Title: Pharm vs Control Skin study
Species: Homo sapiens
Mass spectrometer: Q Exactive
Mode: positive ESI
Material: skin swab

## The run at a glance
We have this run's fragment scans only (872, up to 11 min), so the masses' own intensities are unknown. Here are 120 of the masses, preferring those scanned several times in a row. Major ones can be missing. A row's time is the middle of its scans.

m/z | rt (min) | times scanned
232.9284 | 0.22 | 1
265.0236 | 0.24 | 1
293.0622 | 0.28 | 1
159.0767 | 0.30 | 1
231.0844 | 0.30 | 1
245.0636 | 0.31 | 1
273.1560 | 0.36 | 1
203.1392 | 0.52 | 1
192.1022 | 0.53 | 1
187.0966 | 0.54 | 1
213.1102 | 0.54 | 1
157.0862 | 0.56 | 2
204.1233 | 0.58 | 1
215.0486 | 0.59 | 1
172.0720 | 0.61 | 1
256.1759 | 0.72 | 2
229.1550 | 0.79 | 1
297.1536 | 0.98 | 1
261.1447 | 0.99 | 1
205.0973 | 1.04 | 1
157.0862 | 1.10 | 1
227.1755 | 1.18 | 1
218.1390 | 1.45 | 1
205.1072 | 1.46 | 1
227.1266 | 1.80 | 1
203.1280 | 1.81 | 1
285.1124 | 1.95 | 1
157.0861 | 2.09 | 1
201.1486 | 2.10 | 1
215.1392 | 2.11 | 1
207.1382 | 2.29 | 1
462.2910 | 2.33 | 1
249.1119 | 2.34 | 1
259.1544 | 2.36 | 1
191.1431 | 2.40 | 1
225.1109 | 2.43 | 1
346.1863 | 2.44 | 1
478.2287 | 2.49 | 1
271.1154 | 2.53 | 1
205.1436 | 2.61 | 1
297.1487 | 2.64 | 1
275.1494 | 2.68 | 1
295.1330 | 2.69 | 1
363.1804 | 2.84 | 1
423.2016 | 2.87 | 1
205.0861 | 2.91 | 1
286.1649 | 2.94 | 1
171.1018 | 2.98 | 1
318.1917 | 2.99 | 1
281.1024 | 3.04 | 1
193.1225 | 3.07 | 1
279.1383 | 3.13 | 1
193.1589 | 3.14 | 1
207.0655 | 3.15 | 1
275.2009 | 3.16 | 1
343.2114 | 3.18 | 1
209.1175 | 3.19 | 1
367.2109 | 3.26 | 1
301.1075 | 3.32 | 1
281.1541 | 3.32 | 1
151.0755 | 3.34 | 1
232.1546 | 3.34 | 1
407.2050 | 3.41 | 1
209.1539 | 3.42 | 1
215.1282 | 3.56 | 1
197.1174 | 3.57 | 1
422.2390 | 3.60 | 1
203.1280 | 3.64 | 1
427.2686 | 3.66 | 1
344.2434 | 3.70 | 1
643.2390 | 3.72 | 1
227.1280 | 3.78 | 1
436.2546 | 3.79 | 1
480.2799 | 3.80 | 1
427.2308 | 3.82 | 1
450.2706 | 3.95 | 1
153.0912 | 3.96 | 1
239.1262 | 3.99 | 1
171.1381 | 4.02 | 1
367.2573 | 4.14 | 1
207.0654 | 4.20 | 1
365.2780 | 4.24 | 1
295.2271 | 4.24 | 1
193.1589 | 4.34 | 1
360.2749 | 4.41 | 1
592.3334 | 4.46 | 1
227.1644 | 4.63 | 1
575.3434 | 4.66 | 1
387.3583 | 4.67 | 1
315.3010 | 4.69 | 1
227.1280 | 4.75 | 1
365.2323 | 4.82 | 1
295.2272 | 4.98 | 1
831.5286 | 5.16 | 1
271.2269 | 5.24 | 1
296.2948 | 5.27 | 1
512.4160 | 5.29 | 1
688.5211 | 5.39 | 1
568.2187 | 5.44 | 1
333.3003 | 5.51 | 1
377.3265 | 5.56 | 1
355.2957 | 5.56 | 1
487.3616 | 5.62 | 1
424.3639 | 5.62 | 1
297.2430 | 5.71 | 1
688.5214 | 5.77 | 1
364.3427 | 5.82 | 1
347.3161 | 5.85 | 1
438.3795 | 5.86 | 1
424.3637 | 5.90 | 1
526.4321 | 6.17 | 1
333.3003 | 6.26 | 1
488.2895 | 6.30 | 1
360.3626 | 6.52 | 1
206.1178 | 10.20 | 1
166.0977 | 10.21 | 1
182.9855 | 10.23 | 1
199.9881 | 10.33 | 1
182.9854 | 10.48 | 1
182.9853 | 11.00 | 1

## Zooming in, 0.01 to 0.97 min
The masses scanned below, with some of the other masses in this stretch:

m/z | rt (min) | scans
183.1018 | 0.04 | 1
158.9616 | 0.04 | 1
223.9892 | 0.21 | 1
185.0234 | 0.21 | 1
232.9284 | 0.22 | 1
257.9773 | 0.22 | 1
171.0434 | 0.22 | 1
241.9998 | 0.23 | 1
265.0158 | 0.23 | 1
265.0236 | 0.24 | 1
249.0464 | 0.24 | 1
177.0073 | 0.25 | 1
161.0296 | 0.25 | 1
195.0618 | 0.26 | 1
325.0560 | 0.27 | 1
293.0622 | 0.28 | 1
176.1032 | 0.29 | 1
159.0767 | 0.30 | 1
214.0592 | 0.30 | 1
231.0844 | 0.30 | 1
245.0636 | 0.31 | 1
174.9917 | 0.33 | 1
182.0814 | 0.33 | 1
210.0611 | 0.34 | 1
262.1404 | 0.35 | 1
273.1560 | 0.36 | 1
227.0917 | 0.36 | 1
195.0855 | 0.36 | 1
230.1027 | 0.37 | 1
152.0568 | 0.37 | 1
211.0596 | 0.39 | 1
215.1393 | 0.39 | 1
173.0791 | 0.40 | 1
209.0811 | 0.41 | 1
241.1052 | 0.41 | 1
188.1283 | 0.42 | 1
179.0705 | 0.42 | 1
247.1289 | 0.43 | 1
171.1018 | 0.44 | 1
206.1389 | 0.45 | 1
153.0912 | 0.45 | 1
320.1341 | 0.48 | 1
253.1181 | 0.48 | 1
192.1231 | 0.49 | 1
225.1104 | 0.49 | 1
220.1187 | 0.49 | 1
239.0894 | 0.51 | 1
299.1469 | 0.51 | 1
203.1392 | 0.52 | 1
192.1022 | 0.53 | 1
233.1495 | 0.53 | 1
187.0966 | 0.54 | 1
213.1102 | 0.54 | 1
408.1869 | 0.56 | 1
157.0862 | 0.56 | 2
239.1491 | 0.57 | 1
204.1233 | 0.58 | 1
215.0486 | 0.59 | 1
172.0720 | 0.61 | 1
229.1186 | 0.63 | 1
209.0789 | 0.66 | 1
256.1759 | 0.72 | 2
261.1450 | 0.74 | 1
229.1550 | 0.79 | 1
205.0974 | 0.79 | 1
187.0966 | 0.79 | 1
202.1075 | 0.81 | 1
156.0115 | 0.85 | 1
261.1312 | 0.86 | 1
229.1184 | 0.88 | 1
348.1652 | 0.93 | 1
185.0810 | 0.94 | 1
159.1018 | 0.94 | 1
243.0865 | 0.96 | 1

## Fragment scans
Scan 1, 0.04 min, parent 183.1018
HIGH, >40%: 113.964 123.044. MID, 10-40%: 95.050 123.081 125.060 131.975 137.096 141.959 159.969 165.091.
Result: Ion C10H15O3+, likely [M+H]+ of C10H14O3; structure open. Some main peaks are unassigned, so the spectrum may be mixed.

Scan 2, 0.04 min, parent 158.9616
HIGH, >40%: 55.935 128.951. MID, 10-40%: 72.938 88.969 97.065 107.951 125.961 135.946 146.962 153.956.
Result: Likely salt cluster ion. Confidence 0.80.

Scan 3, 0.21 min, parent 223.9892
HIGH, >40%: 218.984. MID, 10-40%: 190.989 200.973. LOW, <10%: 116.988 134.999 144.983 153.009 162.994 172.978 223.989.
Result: Likely metal adduct ion. Confidence 0.58.

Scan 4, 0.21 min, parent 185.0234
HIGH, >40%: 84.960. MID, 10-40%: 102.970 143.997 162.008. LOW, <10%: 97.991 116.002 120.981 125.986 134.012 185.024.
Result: Reads as calcium adduct ion (CaC5H9N2O3+). Confidence 0.93.

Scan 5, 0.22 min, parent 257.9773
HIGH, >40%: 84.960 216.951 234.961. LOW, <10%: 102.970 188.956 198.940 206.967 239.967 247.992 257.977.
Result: Likely inorganic or metal-containing ion. Confidence 0.80.

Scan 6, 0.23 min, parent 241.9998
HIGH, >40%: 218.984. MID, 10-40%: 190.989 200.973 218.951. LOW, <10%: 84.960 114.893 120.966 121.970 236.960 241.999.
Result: Likely inorganic or metal-containing ion. Confidence 0.80.

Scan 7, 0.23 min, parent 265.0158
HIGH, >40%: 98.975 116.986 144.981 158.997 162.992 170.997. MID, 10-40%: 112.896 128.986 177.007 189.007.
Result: Reads as calcium adduct ion (CaC12H10O3Na+). Confidence 0.73.

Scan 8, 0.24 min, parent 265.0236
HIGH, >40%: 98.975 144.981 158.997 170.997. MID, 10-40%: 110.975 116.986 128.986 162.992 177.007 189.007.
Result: Reads as calcium adduct ion (CaC7H13O8+). Confidence 0.97.

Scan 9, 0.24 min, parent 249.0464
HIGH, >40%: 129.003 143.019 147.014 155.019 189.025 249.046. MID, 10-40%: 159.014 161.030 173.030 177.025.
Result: Mass differences fit C2H4O2 to 189.025. Formula: undetermined. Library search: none.

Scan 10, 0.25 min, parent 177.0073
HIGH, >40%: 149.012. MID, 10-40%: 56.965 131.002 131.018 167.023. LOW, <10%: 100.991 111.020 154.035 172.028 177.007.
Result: Reads as calcium adduct ion (CaC4H9O5+). Confidence 0.97.

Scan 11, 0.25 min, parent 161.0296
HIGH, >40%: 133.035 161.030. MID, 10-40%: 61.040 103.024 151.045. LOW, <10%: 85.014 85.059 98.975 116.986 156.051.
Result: Reads as magnesium adduct ion (MgC4H9O5+). A better scan would help confirm this. Confidence 0.92.

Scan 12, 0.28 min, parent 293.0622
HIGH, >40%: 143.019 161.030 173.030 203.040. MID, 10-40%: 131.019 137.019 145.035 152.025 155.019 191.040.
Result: Formula candidates: C9H13N2O9+ 0.24. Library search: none.

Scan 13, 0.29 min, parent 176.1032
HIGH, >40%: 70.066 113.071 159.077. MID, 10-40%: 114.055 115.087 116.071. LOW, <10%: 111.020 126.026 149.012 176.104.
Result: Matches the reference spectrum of Citrulline. Formula C6H13N3O3, ion [M+H]+, structure C(N)(=O)NCCCC(N)C(=O)O. Stereochemistry is not determined.
Peaks: 70.066: C4H8N+; 113.071: C5H9N2O+ (CH5NO2 lost); 114.055: C5H8NO2+ (CH6N2O lost); 115.087: C5H11N2O+ (CH3NO2 lost); 116.071: C5H10NO2+ (*CCCC(N)C(=O)O); 159.077: C6H11N2O3+ (NH3 lost); 176.104: C6H14N3O3+ precursor

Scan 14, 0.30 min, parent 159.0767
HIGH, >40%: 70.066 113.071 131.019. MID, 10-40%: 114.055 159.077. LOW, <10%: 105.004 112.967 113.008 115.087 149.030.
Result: Elutes with scan 13, and together they fit one molecule, C6H13N3O3, as [M+H]+ there and [M+H-NH3]+ here. The ion is then C6H11N2O3+.
Peaks: 70.066: C4H8N+ (C2H3NO3 lost); 113.071: C5H9N2O+ (CH2O2 lost); 114.055: C5H8NO2+ (CH3NO lost); 115.087: C5H11N2O+ (CO2 lost); 159.077: C6H11N2O3+ precursor

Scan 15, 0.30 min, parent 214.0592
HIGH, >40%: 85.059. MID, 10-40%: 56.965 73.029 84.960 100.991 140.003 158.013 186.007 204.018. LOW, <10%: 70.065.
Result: Appears at about the same time as scan 13, and the two masses fit one molecule, C6H13N3O3, as [M+H]+ there and [M+K]+ here. So this ion is probably C6H13KN3O3+.

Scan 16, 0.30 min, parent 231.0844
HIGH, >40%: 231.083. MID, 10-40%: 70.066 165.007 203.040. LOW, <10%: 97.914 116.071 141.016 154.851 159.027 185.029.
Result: Low-mass fragments fit 70.066 C4H8N+. Possible markers: 70.066 (proline immonium). Formula: undetermined. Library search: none.

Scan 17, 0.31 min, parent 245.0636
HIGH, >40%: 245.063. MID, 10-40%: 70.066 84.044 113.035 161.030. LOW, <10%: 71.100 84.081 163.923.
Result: Low-mass fragments fit 113.035 C4H5N2O2+, 84.044 C4H6NO+, 70.066 C4H8N+. Possible markers: 84.044 (glutamate or glutamine fragment), 70.066 (proline immonium). Formula: undetermined. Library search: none.

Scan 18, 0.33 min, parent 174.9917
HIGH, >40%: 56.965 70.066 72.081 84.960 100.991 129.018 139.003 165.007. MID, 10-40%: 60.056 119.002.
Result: Reads as calcium adduct ion (CaC4H7O5+). A better scan would help confirm this. Confidence 0.91.

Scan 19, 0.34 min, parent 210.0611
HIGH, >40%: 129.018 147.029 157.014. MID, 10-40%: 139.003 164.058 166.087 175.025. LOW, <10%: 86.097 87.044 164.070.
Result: Tentatively Citric acid, O=C(O)CC(O)(CC(=O)O)C(=O)O (C6H8O7, [M+NH4]+). Confidence 0.57. Class: Carboxylic acids and derivatives.
Peaks: 87.044: C4H7O2+; 129.018: C5H5O4+; 147.029: C5H7O5+ (CH5NO2 lost); 157.014: C6H5O5+ (2 H2O + NH3 lost); 175.025: C6H7O6+ (H2O + NH3 lost)
Structure candidates for C6H8O7 [M+NH4]+, most likely first: Citric acid, O=C(O)CC(O)(CC(=O)O)C(=O)O: 57%; 2-(dioxiran-3-ylmethyl)-2-hydroxybutanedioic acid, O=C(O)CC(O)(CC1OO1)C(=O)O: 8%; 1-hydroxypropane-1,1,3-tricarboxylic acid, O=C(O)CCC(O)(C(=O)O)C(=O)O: 4%; none of these: 31%

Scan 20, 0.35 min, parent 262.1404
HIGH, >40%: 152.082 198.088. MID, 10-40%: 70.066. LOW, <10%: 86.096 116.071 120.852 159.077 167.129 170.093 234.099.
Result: Low-mass fragments fit 116.071 C5H10NO2+, 70.066 C4H8N+. Formula candidates: C10H20N3O5+ 0.24. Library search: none.

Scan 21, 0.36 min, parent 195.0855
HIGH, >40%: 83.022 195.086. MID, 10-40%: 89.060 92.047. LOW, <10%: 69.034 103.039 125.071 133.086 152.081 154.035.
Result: Ion C6H12N4NaO2+, likely [M+Na]+ of C6H12N4O2; structure open. Confidence 0.72.
Peaks: 89.060: C4H9O2+; 92.047: C4H7NNa+; 125.071: C6H9N2O+ (H3N2NaO lost); 152.081: C5H11N3NaO+ (HNCO lost); 195.086: C6H12N4NaO2+ precursor
Structure candidates for C6H12N4O2 [M+Na]+, most likely first: NC(=O)NC1CCCN1C(N)=O (in silico): 16%; Crotonylidene diurea, CC1CC(NC(N)=O)NC(=O)N1: 10%; none of these: 74%

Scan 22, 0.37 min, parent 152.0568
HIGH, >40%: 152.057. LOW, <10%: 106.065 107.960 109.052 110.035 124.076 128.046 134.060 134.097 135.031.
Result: The ion is C5H6N5O+.

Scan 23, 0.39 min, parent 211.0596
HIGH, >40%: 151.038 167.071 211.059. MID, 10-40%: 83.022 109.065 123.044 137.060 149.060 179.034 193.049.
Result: Comes out with scan 21, and together they fit one molecule, C6H12N4O2, as [M+Na]+ there and [M+K]+ here. Without that clue: Mass differences fit H2O to 193.049, CH4O to 179.034, CO2 to 167.071, C2H4O2 to 151.038. Low-mass fragments fit 167.071 C9H11O3+, 137.060 C8H9O2+, 123.044 C7H7O2+, 109.065 C7H9O+. Formula: undetermined. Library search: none.

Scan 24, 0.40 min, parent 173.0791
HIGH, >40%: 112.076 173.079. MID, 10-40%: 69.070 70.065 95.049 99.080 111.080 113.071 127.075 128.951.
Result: Low-mass fragments fit 127.075 C7H11O2+, 113.071 C5H9N2O+, 111.080 C7H11O+, 99.080 C6H11O+, 95.049 C6H7O+, 70.065 C4H8N+. Possible markers: 70.065 (proline immonium). Formula: undetermined. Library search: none.

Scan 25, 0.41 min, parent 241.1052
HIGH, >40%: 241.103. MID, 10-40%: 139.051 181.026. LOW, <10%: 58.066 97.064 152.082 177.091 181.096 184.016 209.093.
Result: Low-mass fragments fit 152.082 C7H10N3O+, 58.066 C3H8N+. Formula: undetermined. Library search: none.

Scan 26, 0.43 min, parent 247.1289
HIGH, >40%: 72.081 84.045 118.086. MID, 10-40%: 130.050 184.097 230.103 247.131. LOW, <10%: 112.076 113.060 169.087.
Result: Likely gamma-glutamylvaline, CC(C)C(NC(=O)CCC(N)C(=O)O)C(=O)O (C10H18N2O5, [M+H]+). Confidence 0.70. Class: Carboxylic acids and derivatives.
Peaks: 72.081: C4H10N+ valine immonium; 84.045: C4H6NO+; 112.076: C6H10NO+; 113.060: C6H9O2+; 118.086: C5H12NO2+ (*NC(C(=O)O)C(C)C); 130.050: C5H8NO3+ (*C(=O)CCC(N)C(=O)O); 169.087: C9H13O3+ (CH6N2O2 lost); 184.097: C9H14NO3+ (CH5NO2 lost); 230.103: C10H16NO5+ (NH3 lost); 247.131: C10H19N2O5+ precursor
Structure candidates for C10H18N2O5 [M+H]+, most likely first: gamma-glutamylvaline, CC(C)C(NC(=O)CCC(N)C(=O)O)C(=O)O: 70%; 2-amino-5-[[(1S)-1-carboxybutyl]amino]-5-oxopentanoic acid, CCCC(NC(=O)CCC(N)C(=O)O)C(=O)O: 4%; none of these: 26%

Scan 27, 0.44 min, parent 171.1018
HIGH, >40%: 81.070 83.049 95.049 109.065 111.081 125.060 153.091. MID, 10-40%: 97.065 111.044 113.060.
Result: Ion C9H15O3+, likely [M+H]+ of C9H14O3; structure open. Confidence 0.85.
Peaks: 81.070: C6H9+ (C3H6O3 lost); 83.049: C5H7O+ (C4H8O2 lost); 95.049: C6H7O+ (C3H8O2 lost); 97.065: C6H9O+ (C3H6O2 lost); 109.065: C7H9O+ (C2H6O2 lost); 111.044: C6H7O2+ (C3H8O lost); 111.081: C7H11O+ (C2H4O2 lost); 113.060: C6H9O2+ (C3H6O lost); 125.060: C7H9O2+ (C2H6O lost); 153.091: C9H13O2+ (H2O lost)

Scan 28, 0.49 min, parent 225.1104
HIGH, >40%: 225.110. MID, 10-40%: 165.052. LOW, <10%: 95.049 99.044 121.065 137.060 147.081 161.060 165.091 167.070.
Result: Low-mass fragments fit 137.060 C8H9O2+, 121.065 C8H9O+, 99.044 C5H7O2+, 95.049 C6H7O+. Formula: undetermined. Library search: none.

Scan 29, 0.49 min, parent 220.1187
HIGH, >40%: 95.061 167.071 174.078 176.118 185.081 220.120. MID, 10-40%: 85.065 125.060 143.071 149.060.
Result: Mass differences fit H2O + NH3 to 185.081, C2H6O to 174.078. Low-mass fragments fit 174.078 C8H8N5+, 95.061 C5H7N2+, 85.065 C5H9O+. Formula: undetermined. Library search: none.

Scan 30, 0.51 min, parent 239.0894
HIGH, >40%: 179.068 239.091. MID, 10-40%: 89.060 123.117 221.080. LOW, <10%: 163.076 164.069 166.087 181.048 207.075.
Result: Ion C10H16NaO5+, likely [M+Na]+ of C10H16O5; structure open. Confidence 0.89.
Peaks: 89.060: C4H9O2+; 163.076: C10H11O2+; 179.068: C8H12NaO3+ (C2H4O2 lost); 181.048: C7H10NaO4+ (C3H6O lost); 239.091: C10H16NaO5+ precursor

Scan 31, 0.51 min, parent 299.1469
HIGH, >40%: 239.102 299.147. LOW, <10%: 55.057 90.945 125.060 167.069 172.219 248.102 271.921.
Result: Formula: undetermined. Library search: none.

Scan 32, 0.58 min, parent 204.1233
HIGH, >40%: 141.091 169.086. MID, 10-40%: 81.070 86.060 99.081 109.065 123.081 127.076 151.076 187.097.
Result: The ion is C9H18NO4+. Confidence 1.00.
Peaks: 81.070: C6H9+; 99.081: C6H11O+; 109.065: C7H9O+; 123.081: C8H11O+; 127.076: C7H11O2+ (C2H7NO2 lost); 141.091: C8H13O2+ (CH5NO2 lost); 151.076: C9H11O2+ (2 H2O + NH3 lost); 169.086: C9H13O3+ (H2O + NH3 lost); 187.097: C9H15O4+ (NH3 lost)

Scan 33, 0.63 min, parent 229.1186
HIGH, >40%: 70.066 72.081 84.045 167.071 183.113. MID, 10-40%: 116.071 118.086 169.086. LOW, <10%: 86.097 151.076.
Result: Ion C10H17N2O4+, likely [M+H]+ of C10H16N2O4; structure open. Confidence 0.96.
Peaks: 70.066: C4H8N+; 72.081: C4H10N+; 84.045: C4H6NO+; 86.097: C5H12N+; 116.071: C5H10NO2+; 118.086: C5H12NO2+; 151.076: C9H11O2+ (CH6N2O2 lost); 167.071: C9H11O3+ (CH6N2O lost); 169.086: C9H13O3+ (CH4N2O lost); 183.113: C9H15N2O2+ (CH2O2 lost)

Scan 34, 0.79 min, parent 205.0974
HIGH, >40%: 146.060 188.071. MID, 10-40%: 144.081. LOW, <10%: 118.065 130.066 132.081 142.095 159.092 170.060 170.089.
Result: Tryptophan, C11H12N2O2, [M+H]+, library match (level 2). SMILES NC(Cc1c[nH]c2ccccc12)C(=O)O Ambiguous: O=C(O)CNCc1c[nH]c2ccccc12 fits too. Belongs to Organoheterocyclic compounds > Indoles and derivatives.
Peaks: 118.065: C8H8N+ (C3H5NO2 lost); 130.066: C9H8N+ (C2H5NO2 lost); 132.081: C9H10N+ (C2H3NO2 lost); 144.081: C10H10N+ (CH3NO2 lost); 146.060: C9H8NO+ (C2H5NO lost); 159.092: C10H11N2+ (CH2O2 lost); 170.060: C11H8NO+ (H2O + NH3 lost); 188.071: C11H10NO2+ (NH3 lost)

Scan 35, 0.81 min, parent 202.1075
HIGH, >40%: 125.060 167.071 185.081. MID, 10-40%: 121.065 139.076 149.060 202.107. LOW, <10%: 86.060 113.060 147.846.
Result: The ion is C9H16NO4+. Confidence 1.00.
Peaks: 113.060: C6H9O2+ (C3H7NO2 lost); 121.065: C8H9O+; 125.060: C7H9O2+ (C2H7NO2 lost); 139.076: C8H11O2+ (CH5NO2 lost); 149.060: C9H9O2+ (2 H2O + NH3 lost); 167.071: C9H11O3+ (H2O + NH3 lost); 185.081: C9H13O4+ (NH3 lost); 202.107: C9H16NO4+ precursor

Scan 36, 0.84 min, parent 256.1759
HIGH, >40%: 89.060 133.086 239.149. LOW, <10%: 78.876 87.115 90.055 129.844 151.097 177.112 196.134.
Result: C10H22O6, seen as [M+NH4]+; assigned to pentaethylene glycol, OCCOCCOCCOCCOCCO. Confidence 0.91. Class: Organooxygen compounds.
Peaks: 89.060: C4H9O2+ (*CCOCCO); 133.086: C6H13O3+ (*CCOCCOCCO); 151.097: C6H15O4+ (*OCCOCCOCCO); 177.112: C8H17O4+ (*CCOCCOCCOCCO); 239.149: C10H23O6+ (NH3 lost)
Structure candidates for C10H22O6 [M+NH4]+, most likely first: pentaethylene glycol, OCCOCCOCCOCCOCCO: 91%; none of these: 9%

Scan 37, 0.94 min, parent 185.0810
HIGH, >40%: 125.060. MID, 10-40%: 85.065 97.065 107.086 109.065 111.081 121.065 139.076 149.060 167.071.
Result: Ion C9H13O4+, likely [M+H]+ of C9H12O4; structure open. Confidence 0.86.
Peaks: 85.065: C5H9O+; 97.065: C6H9O+ (C3H4O3 lost); 107.086: C8H11+ (CH2O4 lost); 109.065: C7H9O+ (C2H4O3 lost); 111.081: C7H11O+ (C2H2O3 lost); 121.065: C8H9O+ (CH2O2 + H2O lost); 125.060: C7H9O2+ (C2H4O2 lost); 139.076: C8H11O2+ (CH2O2 lost); 149.060: C9H9O2+ (2 H2O lost); 167.071: C9H11O3+ (H2O lost)

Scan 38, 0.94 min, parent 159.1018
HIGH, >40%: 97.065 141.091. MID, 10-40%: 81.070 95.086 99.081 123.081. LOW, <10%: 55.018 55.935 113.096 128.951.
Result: Ion C8H15O3+, likely [M+H]+ of C8H14O3; structure open. Confidence 0.95.
Peaks: 81.070: C6H9+ (C2H6O3 lost); 95.086: C7H11+ (CH2O2 + H2O lost); 97.065: C6H9O+ (C2H6O2 lost); 99.081: C6H11O+ (C2H4O2 lost); 113.096: C7H13O+ (CH2O2 lost); 123.081: C8H11O+ (2 H2O lost); 141.091: C8H13O2+ (H2O lost)

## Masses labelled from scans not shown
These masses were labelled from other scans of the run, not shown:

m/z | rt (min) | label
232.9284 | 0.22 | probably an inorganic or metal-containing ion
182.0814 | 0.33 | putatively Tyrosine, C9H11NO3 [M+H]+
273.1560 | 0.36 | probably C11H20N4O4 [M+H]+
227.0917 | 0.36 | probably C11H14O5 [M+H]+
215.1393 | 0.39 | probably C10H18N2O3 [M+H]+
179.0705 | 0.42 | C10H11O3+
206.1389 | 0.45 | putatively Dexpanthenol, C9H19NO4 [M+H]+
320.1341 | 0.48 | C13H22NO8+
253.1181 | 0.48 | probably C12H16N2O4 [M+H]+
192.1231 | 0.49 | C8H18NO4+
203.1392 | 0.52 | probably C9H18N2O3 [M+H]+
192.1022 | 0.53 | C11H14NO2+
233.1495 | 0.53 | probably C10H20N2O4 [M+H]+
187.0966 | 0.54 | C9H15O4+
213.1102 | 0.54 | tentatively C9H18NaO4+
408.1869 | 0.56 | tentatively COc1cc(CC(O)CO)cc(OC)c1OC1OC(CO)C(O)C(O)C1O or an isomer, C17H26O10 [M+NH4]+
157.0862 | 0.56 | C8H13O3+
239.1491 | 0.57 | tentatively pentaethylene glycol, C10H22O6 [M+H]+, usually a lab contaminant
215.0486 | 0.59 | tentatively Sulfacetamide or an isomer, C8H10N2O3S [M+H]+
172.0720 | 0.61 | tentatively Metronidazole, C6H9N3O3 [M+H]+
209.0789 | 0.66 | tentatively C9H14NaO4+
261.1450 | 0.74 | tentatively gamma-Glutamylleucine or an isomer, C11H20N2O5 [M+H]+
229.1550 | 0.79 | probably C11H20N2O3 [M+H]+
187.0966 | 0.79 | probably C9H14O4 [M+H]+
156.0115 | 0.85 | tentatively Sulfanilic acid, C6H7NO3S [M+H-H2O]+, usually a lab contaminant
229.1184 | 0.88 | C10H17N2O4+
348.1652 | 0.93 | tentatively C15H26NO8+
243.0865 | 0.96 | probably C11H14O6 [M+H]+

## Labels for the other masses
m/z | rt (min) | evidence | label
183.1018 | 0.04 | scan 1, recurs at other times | probably C10H14O3 [M+H]+ (the spectrum may be mixed) (perhaps background, or a peak's tail)
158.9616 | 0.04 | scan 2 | probably a salt cluster ion
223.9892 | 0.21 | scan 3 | probably a metal adduct ion
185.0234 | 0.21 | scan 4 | probably a calcium adduct ion
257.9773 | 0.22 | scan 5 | probably an inorganic or metal-containing ion
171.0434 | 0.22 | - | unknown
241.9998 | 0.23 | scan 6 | probably an inorganic or metal-containing ion
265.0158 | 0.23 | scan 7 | probably a calcium adduct ion
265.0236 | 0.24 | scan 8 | probably a calcium adduct ion
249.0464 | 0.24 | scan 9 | unknown
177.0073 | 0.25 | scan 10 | probably a calcium adduct ion
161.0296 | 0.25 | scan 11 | probably a magnesium adduct ion
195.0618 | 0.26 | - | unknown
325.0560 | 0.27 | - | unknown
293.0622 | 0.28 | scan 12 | unknown
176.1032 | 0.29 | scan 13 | putatively Citrulline, C6H13N3O3 [M+H]+
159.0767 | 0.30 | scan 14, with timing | probably [M+H-NH3]+ of the molecule that gives 176.1032 (putatively Citrulline)
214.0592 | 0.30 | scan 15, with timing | probably [M+K]+ of the molecule that gives 176.1032 (putatively Citrulline)
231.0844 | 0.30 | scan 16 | unknown
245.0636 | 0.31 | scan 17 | unknown
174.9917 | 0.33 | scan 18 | probably a calcium adduct ion
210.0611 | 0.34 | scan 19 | tentatively Citric acid, C6H8O7 [M+NH4]+
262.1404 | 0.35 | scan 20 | unknown
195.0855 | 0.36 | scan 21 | probably C6H12N4O2 [M+Na]+
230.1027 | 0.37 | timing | probably [M+H-NH3]+ of the molecule that gives 247.1289 (likely gamma-glutamylvaline)
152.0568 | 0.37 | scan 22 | probably C5H6N5O+
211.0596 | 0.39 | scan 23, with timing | probably [M+K]+ of the molecule that gives 195.0855 (C6H12N4O2)
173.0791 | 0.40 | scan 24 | unknown
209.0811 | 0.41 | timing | probably [M+H-H2O]+ of the molecule that gives 227.0917 (C11H14O5)
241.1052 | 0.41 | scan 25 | unknown
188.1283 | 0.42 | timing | probably [M+H-H2O]+ of the molecule that gives 206.1389 (putatively Dexpanthenol)
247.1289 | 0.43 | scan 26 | likely gamma-glutamylvaline, C10H18N2O5 [M+H]+
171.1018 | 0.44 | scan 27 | probably C9H14O3 [M+H]+
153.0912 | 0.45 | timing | probably [M+H-H2O]+ of the molecule that gives 171.1018 (C9H14O3)
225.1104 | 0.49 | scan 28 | unknown
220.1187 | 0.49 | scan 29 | unknown
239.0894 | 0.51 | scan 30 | probably C10H16O5 [M+Na]+
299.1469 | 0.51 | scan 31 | unknown
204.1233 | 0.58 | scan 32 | C9H18NO4+
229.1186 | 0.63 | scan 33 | probably C10H16N2O4 [M+H]+
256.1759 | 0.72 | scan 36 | pentaethylene glycol, C10H22O6 [M+NH4]+, usually a lab contaminant
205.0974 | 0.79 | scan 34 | putatively Tryptophan or an isomer, C11H12N2O2 [M+H]+
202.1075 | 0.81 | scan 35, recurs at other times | C9H16NO4+ (perhaps background, or a peak's tail)
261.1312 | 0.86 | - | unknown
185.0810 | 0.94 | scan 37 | probably C9H12O4 [M+H]+
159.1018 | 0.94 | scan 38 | probably C8H14O3 [M+H]+

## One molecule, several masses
- At 0.29 min, 3 masses probably come from one molecule, putatively Citrulline (C6H13N3O3): 176.1032 [M+H]+, 214.0592 [M+K]+ and 159.0767 [M+H-NH3]+.
- At 0.36 min, 2 masses probably come from one molecule, C11H14O5: 227.0917 [M+H]+ and 209.0811 [M+H-H2O]+.
- At 0.36 min, 2 masses probably come from one molecule, C6H12N4O2: 195.0855 [M+Na]+ and 211.0596 [M+K]+.
- At 0.43 min, 2 masses probably come from one molecule, likely gamma-glutamylvaline (C10H18N2O5): 247.1289 [M+H]+ and 230.1027 [M+H-NH3]+.
- At 0.44 min, 2 masses probably come from one molecule, C9H14O3: 171.1018 [M+H]+ and 153.0912 [M+H-H2O]+.
- At 0.45 min, 2 masses probably come from one molecule, putatively Dexpanthenol (C9H19NO4): 206.1389 [M+H]+ and 188.1283 [M+H-H2O]+.